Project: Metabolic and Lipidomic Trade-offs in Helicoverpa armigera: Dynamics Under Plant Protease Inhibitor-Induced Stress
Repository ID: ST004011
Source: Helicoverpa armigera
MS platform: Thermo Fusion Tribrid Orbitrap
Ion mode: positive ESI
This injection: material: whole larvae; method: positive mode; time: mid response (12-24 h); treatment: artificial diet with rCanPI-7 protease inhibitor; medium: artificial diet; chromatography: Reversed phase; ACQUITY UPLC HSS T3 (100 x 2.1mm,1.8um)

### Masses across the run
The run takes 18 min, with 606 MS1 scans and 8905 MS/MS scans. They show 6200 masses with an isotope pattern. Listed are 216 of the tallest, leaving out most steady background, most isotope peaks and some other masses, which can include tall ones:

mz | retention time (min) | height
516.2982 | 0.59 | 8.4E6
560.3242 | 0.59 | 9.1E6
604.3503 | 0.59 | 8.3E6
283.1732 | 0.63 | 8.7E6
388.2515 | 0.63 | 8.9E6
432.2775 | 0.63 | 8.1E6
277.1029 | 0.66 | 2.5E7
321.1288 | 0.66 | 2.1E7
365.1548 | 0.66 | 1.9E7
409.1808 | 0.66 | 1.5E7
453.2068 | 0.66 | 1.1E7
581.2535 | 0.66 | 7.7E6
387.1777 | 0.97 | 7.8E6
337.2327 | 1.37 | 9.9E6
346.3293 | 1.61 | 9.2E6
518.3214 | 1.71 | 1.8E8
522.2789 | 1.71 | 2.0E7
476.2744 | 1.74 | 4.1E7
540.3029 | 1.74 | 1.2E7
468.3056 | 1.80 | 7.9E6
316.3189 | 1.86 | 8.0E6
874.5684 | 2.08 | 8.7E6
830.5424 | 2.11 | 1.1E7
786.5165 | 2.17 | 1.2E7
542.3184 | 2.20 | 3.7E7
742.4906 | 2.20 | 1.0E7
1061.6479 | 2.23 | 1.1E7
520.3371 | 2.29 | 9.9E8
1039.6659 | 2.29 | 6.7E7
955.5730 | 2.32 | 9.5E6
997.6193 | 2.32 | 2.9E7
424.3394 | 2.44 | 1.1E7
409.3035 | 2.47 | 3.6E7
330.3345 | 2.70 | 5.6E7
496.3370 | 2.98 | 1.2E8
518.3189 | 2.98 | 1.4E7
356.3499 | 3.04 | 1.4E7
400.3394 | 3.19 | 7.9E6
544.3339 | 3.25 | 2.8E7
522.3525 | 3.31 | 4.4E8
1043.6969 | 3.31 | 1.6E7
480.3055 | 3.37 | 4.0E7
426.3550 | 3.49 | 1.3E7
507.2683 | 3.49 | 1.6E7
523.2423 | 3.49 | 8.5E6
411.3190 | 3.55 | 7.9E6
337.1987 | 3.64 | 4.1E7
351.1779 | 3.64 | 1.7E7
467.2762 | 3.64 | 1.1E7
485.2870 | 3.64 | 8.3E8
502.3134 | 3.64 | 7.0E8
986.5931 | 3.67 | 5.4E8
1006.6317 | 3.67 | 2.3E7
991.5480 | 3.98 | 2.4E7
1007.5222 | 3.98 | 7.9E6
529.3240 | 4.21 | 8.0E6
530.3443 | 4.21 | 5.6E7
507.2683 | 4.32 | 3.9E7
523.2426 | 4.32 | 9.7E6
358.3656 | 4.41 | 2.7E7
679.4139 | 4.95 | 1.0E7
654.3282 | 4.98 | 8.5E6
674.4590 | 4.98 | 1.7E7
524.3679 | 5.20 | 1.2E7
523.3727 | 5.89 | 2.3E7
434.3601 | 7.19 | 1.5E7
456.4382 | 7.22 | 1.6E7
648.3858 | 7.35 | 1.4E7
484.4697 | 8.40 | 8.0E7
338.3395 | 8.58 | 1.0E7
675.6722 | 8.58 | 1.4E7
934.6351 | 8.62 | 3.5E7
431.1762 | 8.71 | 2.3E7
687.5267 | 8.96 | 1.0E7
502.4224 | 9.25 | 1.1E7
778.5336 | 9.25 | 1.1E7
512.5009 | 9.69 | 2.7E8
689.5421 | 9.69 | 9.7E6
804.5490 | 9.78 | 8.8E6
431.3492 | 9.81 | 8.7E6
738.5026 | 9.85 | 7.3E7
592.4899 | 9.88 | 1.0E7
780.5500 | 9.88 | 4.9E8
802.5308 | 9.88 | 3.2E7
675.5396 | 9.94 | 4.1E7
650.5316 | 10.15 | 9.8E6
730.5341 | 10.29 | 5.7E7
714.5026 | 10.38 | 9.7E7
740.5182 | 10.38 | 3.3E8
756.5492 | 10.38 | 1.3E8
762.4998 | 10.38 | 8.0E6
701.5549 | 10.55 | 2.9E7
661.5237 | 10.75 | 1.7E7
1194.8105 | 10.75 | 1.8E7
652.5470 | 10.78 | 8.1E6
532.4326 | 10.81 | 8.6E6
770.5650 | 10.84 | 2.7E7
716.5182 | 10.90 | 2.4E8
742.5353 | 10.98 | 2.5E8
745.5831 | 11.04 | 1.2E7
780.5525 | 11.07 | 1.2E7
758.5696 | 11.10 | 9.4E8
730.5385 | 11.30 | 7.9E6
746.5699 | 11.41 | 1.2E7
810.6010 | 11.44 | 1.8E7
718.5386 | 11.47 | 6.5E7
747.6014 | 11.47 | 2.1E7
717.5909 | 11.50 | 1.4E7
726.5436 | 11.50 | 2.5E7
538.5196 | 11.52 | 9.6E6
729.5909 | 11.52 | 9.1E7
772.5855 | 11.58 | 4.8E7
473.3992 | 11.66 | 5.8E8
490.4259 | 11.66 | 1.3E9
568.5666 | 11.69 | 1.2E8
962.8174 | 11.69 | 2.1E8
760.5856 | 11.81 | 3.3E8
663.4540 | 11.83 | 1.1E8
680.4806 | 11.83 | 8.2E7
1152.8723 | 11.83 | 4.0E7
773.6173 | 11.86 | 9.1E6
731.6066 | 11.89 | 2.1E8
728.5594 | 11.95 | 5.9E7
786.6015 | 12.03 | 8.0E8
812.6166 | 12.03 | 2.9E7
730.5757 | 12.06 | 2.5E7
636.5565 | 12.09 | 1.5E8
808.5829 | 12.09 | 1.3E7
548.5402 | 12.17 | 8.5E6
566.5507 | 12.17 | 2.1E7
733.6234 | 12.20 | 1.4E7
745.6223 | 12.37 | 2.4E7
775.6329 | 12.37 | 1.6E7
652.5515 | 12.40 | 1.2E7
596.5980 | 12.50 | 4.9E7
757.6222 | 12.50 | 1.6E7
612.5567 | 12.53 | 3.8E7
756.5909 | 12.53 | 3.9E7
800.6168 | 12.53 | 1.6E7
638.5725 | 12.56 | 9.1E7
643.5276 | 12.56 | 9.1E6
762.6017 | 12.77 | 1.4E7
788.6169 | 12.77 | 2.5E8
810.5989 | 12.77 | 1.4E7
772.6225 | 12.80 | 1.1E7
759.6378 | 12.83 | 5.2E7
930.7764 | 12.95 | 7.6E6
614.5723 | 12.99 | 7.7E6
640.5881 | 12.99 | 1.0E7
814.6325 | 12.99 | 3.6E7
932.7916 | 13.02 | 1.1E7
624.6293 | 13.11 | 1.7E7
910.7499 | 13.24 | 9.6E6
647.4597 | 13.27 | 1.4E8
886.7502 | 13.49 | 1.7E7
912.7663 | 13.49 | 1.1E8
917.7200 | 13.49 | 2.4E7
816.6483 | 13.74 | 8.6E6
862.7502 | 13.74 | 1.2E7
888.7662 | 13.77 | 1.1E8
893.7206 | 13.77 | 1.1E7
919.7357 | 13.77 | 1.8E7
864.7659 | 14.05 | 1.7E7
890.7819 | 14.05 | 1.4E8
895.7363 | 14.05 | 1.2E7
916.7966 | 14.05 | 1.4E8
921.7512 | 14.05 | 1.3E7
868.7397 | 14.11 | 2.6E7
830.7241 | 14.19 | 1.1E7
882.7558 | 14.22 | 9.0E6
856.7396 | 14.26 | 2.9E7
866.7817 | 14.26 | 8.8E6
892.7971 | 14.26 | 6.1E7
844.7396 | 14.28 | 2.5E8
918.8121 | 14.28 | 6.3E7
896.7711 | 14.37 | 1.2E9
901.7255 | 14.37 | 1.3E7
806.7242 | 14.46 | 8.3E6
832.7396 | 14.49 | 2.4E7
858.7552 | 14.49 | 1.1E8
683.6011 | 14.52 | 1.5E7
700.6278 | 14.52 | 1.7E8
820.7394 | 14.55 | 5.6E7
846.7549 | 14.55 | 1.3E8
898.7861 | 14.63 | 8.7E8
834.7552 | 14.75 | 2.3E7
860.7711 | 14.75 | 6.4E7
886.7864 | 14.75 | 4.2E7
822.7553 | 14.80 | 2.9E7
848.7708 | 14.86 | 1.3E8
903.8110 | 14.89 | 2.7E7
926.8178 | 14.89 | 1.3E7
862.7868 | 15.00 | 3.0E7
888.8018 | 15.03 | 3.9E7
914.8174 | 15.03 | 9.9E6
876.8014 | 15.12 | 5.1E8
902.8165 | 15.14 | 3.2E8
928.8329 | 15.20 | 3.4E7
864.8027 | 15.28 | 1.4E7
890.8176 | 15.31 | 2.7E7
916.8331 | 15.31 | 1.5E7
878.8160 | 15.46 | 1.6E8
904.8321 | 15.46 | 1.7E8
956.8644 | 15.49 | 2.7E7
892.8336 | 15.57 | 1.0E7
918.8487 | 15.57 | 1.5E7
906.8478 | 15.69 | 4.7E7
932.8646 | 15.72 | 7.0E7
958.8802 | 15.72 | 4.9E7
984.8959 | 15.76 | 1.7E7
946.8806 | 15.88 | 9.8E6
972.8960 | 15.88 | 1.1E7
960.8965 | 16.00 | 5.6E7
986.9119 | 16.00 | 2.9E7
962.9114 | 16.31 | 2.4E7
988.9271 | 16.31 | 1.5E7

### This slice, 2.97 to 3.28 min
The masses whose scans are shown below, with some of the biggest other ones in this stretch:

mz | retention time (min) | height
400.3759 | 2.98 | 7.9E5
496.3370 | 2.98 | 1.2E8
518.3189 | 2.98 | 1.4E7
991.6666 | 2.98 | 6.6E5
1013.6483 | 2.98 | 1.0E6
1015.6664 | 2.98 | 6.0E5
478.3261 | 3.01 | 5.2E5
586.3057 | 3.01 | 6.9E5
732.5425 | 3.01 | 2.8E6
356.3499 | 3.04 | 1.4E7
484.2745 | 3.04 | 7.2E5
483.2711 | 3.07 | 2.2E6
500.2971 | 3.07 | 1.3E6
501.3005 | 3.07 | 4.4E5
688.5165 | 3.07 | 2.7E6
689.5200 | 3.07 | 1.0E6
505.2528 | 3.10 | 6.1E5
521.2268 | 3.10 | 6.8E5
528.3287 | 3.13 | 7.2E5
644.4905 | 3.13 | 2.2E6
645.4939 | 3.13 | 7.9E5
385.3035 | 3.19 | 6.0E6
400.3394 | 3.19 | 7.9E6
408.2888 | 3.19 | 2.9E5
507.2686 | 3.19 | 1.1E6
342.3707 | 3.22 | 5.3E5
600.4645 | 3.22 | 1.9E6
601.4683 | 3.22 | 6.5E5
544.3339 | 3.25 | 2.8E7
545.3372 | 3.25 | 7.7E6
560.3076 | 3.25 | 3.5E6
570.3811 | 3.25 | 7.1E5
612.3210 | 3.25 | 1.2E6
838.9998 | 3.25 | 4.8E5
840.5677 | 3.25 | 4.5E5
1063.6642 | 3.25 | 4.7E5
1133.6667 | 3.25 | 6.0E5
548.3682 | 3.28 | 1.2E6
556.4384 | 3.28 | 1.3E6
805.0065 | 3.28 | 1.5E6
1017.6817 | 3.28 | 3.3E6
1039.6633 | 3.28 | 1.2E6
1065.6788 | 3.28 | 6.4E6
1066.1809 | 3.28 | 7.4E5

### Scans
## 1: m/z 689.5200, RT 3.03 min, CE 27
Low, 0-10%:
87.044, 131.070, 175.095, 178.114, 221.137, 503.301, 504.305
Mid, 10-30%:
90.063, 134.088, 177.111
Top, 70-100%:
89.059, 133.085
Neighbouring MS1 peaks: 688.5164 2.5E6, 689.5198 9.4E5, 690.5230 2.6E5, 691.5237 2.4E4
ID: Ion C34H74NO12+, likely [M+NH4]+ of C34H70O12; structure open. What was isolated is the M+1 isotope of that ion. Confidence 0.78.

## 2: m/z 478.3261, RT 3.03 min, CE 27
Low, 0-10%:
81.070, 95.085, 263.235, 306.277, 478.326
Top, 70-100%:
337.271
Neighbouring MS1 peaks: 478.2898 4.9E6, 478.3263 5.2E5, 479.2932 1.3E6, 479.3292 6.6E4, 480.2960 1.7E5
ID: Ion formula probably C24H49NO6P+. Confidence 0.62. The spectrum may be mixed.
Peak assignments: 478.326: C24H49NO6P+ (precursor) | 337.271: C21H37O3+ | 306.277: C20H36NO+ | 95.085: C7H11+

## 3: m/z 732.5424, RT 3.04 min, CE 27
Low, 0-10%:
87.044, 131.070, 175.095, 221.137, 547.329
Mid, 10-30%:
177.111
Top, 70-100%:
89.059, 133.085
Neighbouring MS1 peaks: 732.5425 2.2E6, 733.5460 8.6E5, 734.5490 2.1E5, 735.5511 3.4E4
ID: Tentatively CCCCCCCCCCCCOCCOCCOCCOCCOCCOCCOCCOCCOCCOCCOCCOCCO or a related isomer (C36H74O13, [M+NH4]+). Confidence 0.52.
Peak assignments: 547.329: C24H51O13+ | 221.137: C10H21O5+ | 177.111: C8H17O4+ | 133.085: C6H13O3+ | 131.070: C6H11O3+ | 89.059: C4H9O2+ | 87.044: C4H7O2+

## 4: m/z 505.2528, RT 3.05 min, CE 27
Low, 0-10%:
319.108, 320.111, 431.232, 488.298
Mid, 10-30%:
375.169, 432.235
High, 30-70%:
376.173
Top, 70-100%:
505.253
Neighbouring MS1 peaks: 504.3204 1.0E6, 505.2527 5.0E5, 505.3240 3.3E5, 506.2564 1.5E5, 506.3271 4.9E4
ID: Ranked ion formulas (unconfirmed): C24H38N2NaO8+ 0.11. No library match.

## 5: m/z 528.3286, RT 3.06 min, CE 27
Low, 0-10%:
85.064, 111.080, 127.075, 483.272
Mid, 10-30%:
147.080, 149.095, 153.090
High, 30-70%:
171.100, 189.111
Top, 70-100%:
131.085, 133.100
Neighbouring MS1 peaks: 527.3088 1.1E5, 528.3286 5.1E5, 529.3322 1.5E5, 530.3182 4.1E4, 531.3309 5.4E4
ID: Small ions: 133.100 C10H13+, 131.085 C10H11+. Ranked ion formulas (unconfirmed): C24H51NO9P+ 0.21; C26H46N3O8+ 0.13. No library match.

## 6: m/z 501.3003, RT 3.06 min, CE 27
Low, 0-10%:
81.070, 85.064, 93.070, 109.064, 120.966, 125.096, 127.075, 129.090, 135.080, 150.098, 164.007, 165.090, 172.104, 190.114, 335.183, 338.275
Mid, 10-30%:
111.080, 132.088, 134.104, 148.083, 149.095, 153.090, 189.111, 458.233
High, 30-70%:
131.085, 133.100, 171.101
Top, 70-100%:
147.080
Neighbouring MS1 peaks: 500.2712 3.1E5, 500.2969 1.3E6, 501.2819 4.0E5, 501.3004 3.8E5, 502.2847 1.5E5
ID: Ion formula probably C24H47NaO7P+. This ion alone may not settle the call. Confidence 0.50. The spectrum may be mixed.
Peak assignments: 189.111: C9H17O4+ | 171.101: C9H15O3+ | 165.090: C10H13O2+ | 153.090: C9H13O2+ | 149.095: C10H13O+ | 147.080: C10H11O+ | 135.080: C9H11O+ | 133.100: C10H13+ | 131.085: C10H11+ | 129.090: C7H13O2+ | 127.075: C7H11O2+ | 125.096: C8H13O+ | 111.080: C7H11O+ | 109.064: C7H9O+ | 93.070: C7H9+ | 85.064: C5H9O+ | 81.070: C6H9+

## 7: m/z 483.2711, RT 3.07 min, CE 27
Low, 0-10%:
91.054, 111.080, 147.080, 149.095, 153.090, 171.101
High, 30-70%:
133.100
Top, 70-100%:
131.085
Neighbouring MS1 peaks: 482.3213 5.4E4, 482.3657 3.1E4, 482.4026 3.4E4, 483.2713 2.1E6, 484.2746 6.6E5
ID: Small ions: 133.100 C10H13+, 131.085 C10H11+. Ranked ion formulas (unconfirmed): C22H44O9P+ 0.39; C29H39O6+ 0.17; C24H39N2O8+ 0.15. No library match.

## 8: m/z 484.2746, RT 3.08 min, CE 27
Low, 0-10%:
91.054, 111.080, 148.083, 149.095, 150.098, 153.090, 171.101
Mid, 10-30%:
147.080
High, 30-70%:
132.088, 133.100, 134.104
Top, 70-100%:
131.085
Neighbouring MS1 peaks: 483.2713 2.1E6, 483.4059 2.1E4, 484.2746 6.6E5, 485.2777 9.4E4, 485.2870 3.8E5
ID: Small ions: 133.100 C10H13+, 131.085 C10H11+. No confident formula. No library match.

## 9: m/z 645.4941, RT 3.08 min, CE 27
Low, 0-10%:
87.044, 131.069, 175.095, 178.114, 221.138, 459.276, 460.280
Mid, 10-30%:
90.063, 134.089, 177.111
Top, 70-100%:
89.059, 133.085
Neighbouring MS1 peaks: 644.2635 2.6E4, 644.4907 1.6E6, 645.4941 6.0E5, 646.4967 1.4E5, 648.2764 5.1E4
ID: Ion C32H70NO11+, likely [M+NH4]+ of C32H66O11; structure open. Confidence 0.78. Likely class: Organooxygen compounds. What was isolated is the M+1 isotope of that ion.

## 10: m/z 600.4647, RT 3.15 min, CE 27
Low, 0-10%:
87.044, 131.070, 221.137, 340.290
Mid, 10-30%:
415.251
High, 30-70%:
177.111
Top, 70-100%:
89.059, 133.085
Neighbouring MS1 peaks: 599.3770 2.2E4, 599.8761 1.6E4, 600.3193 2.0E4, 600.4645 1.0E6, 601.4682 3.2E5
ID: [M+NH4]+ of C30H62O10; probably Polidocanol, CCCCCCCCCCCCOCCOCCOCCOCCOCCOCCOCCOCCOCCO or a near isomer. Confidence 0.86. Likely class: Organooxygen compounds.
Peak assignments: 415.251: C18H39O10+ | 221.137: C10H21O5+ | 177.111: C8H17O4+ | 133.085: C6H13O3+ | 89.059: C4H9O2+ | 87.044: C4H7O2+

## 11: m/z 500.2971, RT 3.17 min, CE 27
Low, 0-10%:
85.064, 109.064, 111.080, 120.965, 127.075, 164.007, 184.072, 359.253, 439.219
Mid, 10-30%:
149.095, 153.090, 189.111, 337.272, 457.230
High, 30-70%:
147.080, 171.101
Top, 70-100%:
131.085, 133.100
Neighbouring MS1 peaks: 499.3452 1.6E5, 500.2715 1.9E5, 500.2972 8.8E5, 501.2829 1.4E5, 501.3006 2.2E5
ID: Small ions: 133.100 C10H13+, 131.085 C10H11+. Ranked ion formulas (unconfirmed): C24H42N3O8+ 0.34; C25H46N3O3S2+ 0.15. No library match.

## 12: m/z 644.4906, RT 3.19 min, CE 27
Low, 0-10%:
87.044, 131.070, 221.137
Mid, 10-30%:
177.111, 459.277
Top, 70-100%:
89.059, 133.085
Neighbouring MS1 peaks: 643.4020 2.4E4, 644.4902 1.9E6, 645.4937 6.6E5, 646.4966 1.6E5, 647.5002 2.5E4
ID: Ion C32H70NO11+, likely [M+NH4]+ of C32H66O11; structure open. Confidence 0.90.
Peak assignments: 459.277: C20H43O11+ | 221.137: C10H21O5+ | 177.111: C8H17O4+ | 133.085: C6H13O3+ | 89.059: C4H9O2+ | 87.044: C4H7O2+
Ranked candidates for C32H66O11 [M+NH4]+: CCCCCCCCCCCCOCCOCCOCCOCCOCCOCCOCCOCCOCCOCCO, p=37% | CC(C)CC(C)CC(CC(C)C)OCCOCCOCCOCCOCCOCCOCCOCCOCCOCCO, p=6% | CCCCCCCCCCC(C)OCCOCCOCCOCCOCCOCCOCCOCCOCCOCCO (in silico), p=4% | something else, p=53%

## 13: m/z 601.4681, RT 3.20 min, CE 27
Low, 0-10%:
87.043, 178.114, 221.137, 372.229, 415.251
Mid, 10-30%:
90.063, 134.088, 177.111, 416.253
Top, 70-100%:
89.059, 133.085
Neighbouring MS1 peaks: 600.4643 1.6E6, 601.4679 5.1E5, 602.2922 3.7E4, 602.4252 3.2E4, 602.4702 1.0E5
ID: [M+NH4]+ of C30H62O10; probably Polidocanol, CCCCCCCCCCCCOCCOCCOCCOCCOCCOCCOCCOCCOCCO or a near isomer. What was isolated is the M+1 isotope of that ion. Confidence 0.74.

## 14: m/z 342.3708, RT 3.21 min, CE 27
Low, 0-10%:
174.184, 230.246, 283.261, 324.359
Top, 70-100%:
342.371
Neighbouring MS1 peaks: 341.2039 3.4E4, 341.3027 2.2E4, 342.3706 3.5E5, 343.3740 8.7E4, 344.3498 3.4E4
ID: Ion formula C22H48NO+; adduct and structure open. Confidence 0.97.
Peak assignments: 342.371: C22H48NO+ (precursor) | 324.359: C22H46N+ | 230.246: C14H32NO+ | 174.184: C10H24NO+

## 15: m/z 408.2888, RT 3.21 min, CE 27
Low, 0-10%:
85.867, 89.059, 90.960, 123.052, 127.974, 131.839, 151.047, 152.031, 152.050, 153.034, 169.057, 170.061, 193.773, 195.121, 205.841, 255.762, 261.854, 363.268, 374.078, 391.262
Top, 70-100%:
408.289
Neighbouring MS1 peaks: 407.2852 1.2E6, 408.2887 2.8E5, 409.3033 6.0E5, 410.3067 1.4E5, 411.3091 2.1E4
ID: Tentatively Gln-C16:0, CCCCCCCCCCCCCCCC(=O)NC(CCC(N)=O)C(=O)O or a related isomer (C21H40N2O4, [M+Na]+). What was isolated is the M+1 isotope of that ion. Confidence 0.57.

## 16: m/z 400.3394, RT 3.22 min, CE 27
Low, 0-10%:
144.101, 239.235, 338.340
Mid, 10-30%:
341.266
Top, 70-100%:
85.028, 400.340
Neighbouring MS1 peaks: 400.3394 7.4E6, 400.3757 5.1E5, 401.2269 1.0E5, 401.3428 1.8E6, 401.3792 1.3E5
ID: Ion formula C23H46NO4+; adduct and structure open. Confidence 1.00.
Peak assignments: 400.340: C23H46NO4+ (precursor) | 341.266: C20H37O4+ | 239.235: C16H31O+ | 85.028: C4H5O2+

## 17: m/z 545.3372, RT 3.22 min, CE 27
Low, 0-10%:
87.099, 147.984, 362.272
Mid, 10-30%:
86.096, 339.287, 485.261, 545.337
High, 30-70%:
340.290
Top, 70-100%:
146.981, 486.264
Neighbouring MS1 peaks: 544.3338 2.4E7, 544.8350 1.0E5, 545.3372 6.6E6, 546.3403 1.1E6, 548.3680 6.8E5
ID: [M+Na]+ of LPC 18:1, C26H52NO7P. What was isolated is the M+1 isotope of that ion. Confidence 0.91.

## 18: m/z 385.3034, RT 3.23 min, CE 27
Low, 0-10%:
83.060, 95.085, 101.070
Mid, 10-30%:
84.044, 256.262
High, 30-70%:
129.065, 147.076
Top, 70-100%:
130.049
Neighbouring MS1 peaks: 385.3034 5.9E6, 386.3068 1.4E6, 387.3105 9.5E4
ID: [M+H]+, C21H40N2O4, CCCCCCCCCCCCCCCC(=O)NC(CCC(N)=O)C(=O)O, Gln-C16:0 [level 2] Branching and double-bond position are not determined by this spectrum.
Peak assignments: 256.262: C16H34NO+ | 147.076: C5H11N2O3+ | 130.049: C5H8NO3+ | 129.065: C5H9N2O2+ | 101.070: C4H9N2O+ | 95.085: C7H11+ | 84.044: C4H6NO+ | 83.060: C4H7N2+

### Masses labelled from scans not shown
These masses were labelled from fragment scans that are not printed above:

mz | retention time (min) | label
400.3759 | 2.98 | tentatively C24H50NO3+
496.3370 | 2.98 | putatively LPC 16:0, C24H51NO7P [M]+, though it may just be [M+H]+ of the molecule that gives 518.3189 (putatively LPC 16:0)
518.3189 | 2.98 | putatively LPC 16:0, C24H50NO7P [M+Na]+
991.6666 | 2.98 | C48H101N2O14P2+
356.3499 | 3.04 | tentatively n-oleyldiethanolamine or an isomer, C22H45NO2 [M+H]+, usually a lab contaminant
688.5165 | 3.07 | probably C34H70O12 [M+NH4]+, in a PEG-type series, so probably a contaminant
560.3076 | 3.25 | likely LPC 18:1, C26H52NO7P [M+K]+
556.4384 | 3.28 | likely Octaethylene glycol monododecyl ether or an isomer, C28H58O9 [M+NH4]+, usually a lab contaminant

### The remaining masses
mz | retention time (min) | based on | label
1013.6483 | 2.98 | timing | probably [2M+Na]+ of the molecule that gives 518.3189 (putatively LPC 16:0)
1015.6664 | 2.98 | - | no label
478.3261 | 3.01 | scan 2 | tentatively C24H49NO6P+ (the spectrum may be mixed)
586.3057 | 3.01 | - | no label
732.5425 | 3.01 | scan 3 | tentatively CCCCCCCCCCCCOCCOCCOCCOCCOCCOCCOCCOCCOCCOCCOCCOCCO or an isomer, C36H74O13 [M+NH4]+, usually a lab contaminant
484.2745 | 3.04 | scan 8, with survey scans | probably an isotope peak of 483.2711
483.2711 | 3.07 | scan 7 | no label
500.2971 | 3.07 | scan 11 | no label
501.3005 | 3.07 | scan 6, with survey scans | probably an isotope peak of 500.2971, and not the ion that its scan alone suggests
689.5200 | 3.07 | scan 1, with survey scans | probably an isotope peak of 688.5165
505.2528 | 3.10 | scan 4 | no label
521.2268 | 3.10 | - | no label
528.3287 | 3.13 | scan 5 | no label
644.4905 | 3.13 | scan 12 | probably C32H66O11 [M+NH4]+, in a PEG-type series, so probably a contaminant
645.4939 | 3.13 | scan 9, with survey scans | probably an isotope peak of 644.4905
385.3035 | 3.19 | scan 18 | putatively Gln-C16:0 or an isomer, C21H40N2O4 [M+H]+
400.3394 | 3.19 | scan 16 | C23H46NO4+
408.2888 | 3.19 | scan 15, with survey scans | probably an isotope peak of 407.2854
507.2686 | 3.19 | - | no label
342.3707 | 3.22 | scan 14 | C22H48NO+
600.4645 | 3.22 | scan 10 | likely Polidocanol or an isomer, C30H62O10 [M+NH4]+, usually a lab contaminant
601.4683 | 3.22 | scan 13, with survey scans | probably an isotope peak of 600.4645
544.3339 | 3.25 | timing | probably [M+Na]+ of the molecule that gives 560.3076 (likely LPC 18:1)
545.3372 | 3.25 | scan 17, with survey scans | probably an isotope peak of 544.3339
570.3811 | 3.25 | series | likely a PEG-type polymer or detergent, one of a series with steps of C2H4O
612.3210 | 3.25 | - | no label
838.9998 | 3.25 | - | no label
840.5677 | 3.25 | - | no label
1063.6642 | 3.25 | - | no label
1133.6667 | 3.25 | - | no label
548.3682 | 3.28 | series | likely a PEG-type polymer or detergent, one of a series with steps of C2H4O
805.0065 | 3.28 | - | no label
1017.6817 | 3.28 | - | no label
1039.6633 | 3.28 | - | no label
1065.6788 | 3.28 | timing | probably [2M+Na]+ of the molecule that gives 560.3076 (likely LPC 18:1)
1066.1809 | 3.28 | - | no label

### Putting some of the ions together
- At 2.98 min, 2 masses probably come from one molecule, putatively LPC 16:0 (C24H50NO7P): 518.3189 [M+Na]+ and 1013.6483 [2M+Na]+.
- At 3.25 min, 3 masses probably come from one molecule, likely LPC 18:1 (C26H52NO7P): 560.3076 [M+K]+, 544.3339 [M+Na]+ and 1065.6788 [2M+Na]+.